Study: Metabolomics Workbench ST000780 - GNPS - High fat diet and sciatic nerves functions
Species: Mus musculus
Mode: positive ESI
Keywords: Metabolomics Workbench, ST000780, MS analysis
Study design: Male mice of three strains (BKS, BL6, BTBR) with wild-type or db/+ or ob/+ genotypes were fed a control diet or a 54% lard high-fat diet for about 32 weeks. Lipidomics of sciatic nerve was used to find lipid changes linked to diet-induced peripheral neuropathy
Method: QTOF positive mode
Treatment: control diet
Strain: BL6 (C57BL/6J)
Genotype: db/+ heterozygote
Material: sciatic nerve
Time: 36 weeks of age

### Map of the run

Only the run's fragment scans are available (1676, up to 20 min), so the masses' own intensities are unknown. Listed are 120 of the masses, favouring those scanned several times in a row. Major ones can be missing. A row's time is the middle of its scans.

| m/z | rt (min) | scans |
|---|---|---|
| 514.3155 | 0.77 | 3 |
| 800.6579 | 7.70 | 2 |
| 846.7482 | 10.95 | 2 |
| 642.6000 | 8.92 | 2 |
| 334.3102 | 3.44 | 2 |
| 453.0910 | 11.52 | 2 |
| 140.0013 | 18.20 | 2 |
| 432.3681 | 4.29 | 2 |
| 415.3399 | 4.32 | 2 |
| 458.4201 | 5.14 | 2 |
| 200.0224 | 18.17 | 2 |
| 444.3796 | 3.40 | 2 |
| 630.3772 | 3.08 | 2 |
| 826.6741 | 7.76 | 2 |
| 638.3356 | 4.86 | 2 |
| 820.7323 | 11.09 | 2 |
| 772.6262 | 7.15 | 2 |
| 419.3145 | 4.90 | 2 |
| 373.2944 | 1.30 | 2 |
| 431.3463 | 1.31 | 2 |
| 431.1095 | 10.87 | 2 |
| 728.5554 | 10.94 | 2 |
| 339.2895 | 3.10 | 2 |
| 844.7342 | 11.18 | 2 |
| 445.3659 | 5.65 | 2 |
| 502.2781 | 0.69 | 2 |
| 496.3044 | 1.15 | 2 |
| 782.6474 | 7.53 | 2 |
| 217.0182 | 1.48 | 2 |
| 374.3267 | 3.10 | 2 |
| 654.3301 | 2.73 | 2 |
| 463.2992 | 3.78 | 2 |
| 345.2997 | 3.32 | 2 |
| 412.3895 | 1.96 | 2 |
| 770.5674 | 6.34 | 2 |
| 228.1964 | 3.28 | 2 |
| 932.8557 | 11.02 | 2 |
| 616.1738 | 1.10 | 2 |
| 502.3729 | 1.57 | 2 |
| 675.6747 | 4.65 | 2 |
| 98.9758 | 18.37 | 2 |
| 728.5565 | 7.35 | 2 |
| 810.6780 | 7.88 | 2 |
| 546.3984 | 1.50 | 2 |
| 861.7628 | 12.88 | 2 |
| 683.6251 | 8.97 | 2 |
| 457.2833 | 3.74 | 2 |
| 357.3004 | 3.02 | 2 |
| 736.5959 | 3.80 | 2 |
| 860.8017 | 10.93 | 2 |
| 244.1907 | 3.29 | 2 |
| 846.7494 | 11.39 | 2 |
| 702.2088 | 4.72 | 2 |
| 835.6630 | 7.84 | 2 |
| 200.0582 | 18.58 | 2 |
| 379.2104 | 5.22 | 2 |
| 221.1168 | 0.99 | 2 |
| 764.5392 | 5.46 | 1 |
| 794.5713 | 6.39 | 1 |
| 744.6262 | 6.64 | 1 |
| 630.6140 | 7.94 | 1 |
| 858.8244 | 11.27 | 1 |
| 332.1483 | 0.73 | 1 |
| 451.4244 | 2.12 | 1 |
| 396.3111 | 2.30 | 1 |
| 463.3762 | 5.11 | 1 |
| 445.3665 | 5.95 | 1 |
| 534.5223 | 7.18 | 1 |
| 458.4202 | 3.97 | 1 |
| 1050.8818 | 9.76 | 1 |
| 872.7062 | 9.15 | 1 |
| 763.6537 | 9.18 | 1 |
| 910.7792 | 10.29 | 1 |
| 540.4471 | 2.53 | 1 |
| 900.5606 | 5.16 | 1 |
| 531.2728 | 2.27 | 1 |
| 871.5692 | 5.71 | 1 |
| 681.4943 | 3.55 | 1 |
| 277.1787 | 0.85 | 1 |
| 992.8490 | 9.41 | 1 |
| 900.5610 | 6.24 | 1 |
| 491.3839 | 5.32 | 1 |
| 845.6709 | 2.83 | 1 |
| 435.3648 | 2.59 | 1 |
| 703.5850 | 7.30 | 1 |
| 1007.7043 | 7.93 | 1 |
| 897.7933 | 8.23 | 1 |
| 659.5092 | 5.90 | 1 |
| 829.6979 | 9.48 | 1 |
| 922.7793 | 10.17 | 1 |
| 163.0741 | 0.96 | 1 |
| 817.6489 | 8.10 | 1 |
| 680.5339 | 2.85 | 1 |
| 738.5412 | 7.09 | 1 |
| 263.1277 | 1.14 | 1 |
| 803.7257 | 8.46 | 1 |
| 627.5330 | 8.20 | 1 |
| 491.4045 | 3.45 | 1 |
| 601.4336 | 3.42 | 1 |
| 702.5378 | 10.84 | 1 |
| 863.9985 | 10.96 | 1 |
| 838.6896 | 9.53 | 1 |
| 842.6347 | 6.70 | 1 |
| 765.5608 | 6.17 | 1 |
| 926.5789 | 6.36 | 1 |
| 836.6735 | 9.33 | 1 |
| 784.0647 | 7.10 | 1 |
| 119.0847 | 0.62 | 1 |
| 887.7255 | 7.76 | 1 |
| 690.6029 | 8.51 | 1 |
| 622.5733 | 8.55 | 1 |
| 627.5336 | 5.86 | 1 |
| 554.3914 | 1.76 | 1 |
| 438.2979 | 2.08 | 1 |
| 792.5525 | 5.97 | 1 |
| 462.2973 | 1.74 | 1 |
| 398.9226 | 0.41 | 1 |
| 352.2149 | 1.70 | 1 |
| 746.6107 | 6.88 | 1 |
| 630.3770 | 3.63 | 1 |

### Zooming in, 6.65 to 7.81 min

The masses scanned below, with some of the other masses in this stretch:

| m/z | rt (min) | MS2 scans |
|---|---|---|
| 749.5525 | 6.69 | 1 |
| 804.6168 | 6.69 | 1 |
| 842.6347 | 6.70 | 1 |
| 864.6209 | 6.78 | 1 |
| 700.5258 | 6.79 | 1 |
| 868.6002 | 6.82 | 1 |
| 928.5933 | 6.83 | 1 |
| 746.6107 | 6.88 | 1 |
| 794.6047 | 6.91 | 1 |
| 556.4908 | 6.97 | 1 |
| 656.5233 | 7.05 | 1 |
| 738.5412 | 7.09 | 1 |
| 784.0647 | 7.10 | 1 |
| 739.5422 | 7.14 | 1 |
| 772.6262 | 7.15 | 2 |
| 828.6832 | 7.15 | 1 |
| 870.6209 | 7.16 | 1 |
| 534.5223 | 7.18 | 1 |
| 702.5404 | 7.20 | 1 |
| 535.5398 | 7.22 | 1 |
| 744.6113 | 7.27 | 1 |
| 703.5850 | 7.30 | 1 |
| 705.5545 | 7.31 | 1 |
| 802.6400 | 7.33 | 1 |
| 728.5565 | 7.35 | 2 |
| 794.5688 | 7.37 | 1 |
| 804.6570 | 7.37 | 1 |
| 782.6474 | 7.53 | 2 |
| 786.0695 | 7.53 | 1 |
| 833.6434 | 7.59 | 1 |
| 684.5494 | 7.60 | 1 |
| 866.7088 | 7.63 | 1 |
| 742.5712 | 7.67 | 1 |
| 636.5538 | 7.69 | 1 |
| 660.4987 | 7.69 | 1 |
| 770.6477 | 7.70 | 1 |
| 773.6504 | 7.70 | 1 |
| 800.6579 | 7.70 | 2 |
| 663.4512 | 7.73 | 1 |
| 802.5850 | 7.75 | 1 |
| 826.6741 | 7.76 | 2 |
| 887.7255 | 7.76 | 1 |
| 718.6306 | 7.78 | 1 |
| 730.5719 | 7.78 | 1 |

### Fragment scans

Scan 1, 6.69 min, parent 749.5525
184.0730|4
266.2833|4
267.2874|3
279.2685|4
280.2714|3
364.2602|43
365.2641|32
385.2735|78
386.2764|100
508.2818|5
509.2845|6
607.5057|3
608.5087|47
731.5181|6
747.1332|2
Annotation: Ion formula probably C42H78NaO9+. This ion alone may not settle the call. (p = 0.77).
Peak formulas, by exact mass:
- 386.2764: C23H39NaO3+•
- 365.2641: C20H38NaO4+
- 279.2685: C19H35O+

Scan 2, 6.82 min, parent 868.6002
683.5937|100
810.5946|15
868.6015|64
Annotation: Ion formula probably C48H87NO10P+. (p = 0.86)

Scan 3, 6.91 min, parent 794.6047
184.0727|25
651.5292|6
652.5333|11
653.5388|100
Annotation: Likely the lipid PC O-38:5 (C46H84NO7P, [M+H]+). (p = 0.81).
Peak formulas, by exact mass:
- 184.0727: C5H15NO4P+

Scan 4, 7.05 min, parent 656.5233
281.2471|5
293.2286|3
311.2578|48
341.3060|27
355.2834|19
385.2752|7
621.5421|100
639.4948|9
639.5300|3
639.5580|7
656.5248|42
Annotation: Ion formula probably C41H70NO5+.

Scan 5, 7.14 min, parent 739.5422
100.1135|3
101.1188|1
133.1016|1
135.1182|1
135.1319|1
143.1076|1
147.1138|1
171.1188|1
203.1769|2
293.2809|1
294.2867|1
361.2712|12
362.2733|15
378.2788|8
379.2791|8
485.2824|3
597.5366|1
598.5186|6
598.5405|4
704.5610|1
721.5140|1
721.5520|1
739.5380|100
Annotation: Ion formula probably C42H77NO7P+.

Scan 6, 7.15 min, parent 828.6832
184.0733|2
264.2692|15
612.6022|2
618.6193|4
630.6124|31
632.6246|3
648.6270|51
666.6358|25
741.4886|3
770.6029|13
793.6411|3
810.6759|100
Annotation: Ion formula C48H94NO9+; adduct and structure open. (p = 1.00).
Peak formulas, by exact mass:
- 666.6358: C42H84NO4+
- 648.6270: C42H82NO3+
- 630.6124: C46H78+•
- 618.6193: C41H80NO2+
- 264.2692: C18H34N+

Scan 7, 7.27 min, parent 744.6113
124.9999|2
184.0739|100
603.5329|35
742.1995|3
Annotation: Ranked ion formulas (unconfirmed): C46H82NO6+ 0.41.

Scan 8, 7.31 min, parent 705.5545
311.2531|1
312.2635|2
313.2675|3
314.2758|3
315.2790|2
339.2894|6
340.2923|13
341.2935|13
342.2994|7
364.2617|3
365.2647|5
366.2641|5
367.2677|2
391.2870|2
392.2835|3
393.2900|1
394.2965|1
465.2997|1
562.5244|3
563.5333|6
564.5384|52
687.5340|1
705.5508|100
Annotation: Ion C38H78N2O7P+, likely [M+H]+ of C38H77N2O7P; structure open. (p = 0.72).
Peak formulas, by exact mass:
- 705.5508: C38H78N2O7P+ (precursor)
- 366.2641: C21H36NO4+
- 341.2935: C23H37N2+
- 339.2894: C21H39O3+

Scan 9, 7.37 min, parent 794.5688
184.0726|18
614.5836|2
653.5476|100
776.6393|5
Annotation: Ion formula probably C45H81NO8P+.

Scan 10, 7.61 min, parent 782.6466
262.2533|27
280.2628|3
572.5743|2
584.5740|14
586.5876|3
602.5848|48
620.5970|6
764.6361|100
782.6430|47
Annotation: Ion C46H88NO8+, likely [M+H]+ of C46H87NO8; structure open. (p = 0.97). Class: Sphingolipids.
Peak formulas, by exact mass:
- 782.6430: C46H88NO8+ (precursor)
- 764.6361: C46H86NO7+
- 620.5970: C40H78NO3+
- 602.5848: C40H76NO2+
- 262.2533: C18H32N+

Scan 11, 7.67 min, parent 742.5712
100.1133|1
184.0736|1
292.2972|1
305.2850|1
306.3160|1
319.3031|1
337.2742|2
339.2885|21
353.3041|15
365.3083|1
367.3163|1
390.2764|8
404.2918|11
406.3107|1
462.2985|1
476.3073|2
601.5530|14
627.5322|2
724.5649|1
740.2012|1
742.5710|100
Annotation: Ion C42H81NO7P+, likely [M+H]+ of C42H80NO7P; structure open. (p = 0.98). Class: Glycerophospholipids.
Peak formulas, by exact mass:
- 742.5710: C42H81NO7P+ (precursor)
- 724.5649: C42H79NO6P+
- 627.5322: C41H71O4+
- 601.5530: C40H73O3+
- 462.2985: C23H45NO6P+
- 404.2918: C21H43NO4P+
- 353.3041: C22H41O3+
- 339.2885: C21H39O3+
- 337.2742: C21H37O3+
- 184.0736: C5H15NO4P+

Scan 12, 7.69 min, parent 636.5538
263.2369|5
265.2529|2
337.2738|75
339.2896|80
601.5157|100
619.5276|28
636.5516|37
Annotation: Level 3: DG 18:1_18:2 | C39H70O5 | [M+NH4]+.
Peak formulas, by exact mass:
- 636.5516: C39H74NO5+ (precursor)
- 619.5276: C39H71O5+
- 601.5157: C39H69O4+
- 339.2896: C21H39O3+
- 337.2738: C21H37O3+
- 263.2369: C18H31O+

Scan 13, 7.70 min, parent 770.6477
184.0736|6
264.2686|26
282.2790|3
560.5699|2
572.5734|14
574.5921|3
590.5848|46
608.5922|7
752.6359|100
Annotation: Ion C45H88NO8+, likely [M+H]+ of C45H87NO8; structure open. (p = 0.99).
Peak formulas, by exact mass:
- 752.6359: C45H86NO7+
- 590.5848: C39H76NO2+
- 572.5734: C39H74NO+
- 264.2686: C18H34N+

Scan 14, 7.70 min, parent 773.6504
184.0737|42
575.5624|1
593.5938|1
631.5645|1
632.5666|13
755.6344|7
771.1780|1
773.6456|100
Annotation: Level 3: SM 39:1;O2 | C44H89N2O6P | [M+H]+. Sum composition; the individual chains are not resolved.
Peak formulas, by exact mass:
- 773.6456: C44H90N2O6P+ (precursor)
- 184.0737: C5H15NO4P+

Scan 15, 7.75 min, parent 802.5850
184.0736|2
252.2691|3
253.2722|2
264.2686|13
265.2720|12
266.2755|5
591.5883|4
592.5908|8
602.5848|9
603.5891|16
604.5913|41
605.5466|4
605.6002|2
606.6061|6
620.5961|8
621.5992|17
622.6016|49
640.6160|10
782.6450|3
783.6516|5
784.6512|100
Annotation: Ion formula probably C40H84NO14+. The call may need more than this one scan.

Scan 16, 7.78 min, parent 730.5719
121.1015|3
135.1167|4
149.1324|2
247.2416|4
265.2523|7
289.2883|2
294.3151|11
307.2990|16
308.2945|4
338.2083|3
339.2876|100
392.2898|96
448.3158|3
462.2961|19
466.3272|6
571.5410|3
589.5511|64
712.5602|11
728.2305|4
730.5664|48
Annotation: Ion C41H81NO7P+, likely [M+H]+ of C41H80NO7P; structure open. (p = 0.99).
Peak formulas, by exact mass:
- 730.5664: C41H81NO7P+ (precursor)
- 712.5602: C41H79NO6P+
- 466.3272: C23H49NO6P+
- 462.2961: C23H45NO6P+
- 392.2898: C20H43NO4P+
- 339.2876: C21H39O3+
- 308.2945: C20H38NO+
- 307.2990: C21H39O+
- 294.3151: C20H40N+
- 265.2523: C18H33O+

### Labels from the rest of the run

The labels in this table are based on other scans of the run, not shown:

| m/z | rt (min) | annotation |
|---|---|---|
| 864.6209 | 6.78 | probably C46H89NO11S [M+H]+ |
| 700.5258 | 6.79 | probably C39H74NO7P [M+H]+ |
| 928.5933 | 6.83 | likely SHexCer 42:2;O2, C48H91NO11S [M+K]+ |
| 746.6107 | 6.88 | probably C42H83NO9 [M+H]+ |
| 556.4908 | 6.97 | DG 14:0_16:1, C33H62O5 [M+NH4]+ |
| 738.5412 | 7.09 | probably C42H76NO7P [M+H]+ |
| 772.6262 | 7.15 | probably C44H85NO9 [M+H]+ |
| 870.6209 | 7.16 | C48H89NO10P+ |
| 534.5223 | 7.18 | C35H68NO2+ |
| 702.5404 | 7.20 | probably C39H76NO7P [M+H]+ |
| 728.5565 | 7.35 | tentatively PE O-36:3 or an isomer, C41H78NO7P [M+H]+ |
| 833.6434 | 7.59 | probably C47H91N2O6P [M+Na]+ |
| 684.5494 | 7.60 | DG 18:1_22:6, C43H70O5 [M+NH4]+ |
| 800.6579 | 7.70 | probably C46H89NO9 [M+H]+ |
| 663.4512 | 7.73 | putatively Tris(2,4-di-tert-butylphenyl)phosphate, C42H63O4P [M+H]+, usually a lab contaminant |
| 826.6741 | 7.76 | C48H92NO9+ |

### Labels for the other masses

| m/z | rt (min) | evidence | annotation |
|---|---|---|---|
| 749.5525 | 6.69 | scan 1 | tentatively C42H78NaO9+ |
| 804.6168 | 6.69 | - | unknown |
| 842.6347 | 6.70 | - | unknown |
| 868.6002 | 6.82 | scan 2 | tentatively C48H87NO10P+ |
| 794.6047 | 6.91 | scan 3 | likely PC O-38:5, C46H84NO7P [M+H]+ |
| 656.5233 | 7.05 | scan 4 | tentatively C41H70NO5+ |
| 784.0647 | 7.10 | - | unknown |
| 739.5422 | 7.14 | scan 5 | perhaps an isotope peak of C42H77NO7P+ |
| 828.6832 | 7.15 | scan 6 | C48H94NO9+ |
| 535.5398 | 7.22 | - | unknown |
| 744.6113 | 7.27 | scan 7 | unknown |
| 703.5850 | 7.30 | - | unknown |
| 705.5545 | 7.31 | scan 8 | probably C38H77N2O7P [M+H]+ |
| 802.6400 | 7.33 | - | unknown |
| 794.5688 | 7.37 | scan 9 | tentatively C45H81NO8P+ |
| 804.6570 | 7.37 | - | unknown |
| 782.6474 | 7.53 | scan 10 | probably C46H87NO8 [M+H]+ |
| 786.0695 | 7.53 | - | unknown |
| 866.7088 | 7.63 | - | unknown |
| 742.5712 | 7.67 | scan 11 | probably C42H80NO7P [M+H]+ |
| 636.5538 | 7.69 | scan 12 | DG 18:1_18:2, C39H70O5 [M+NH4]+ |
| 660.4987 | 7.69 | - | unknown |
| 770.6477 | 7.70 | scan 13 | probably C45H87NO8 [M+H]+ |
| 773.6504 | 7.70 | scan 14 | SM 39:1;O2, C44H89N2O6P [M+H]+ |
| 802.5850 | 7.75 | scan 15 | tentatively C40H84NO14+ |
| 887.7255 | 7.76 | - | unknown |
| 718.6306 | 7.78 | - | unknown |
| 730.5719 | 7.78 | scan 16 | probably C41H80NO7P [M+H]+ |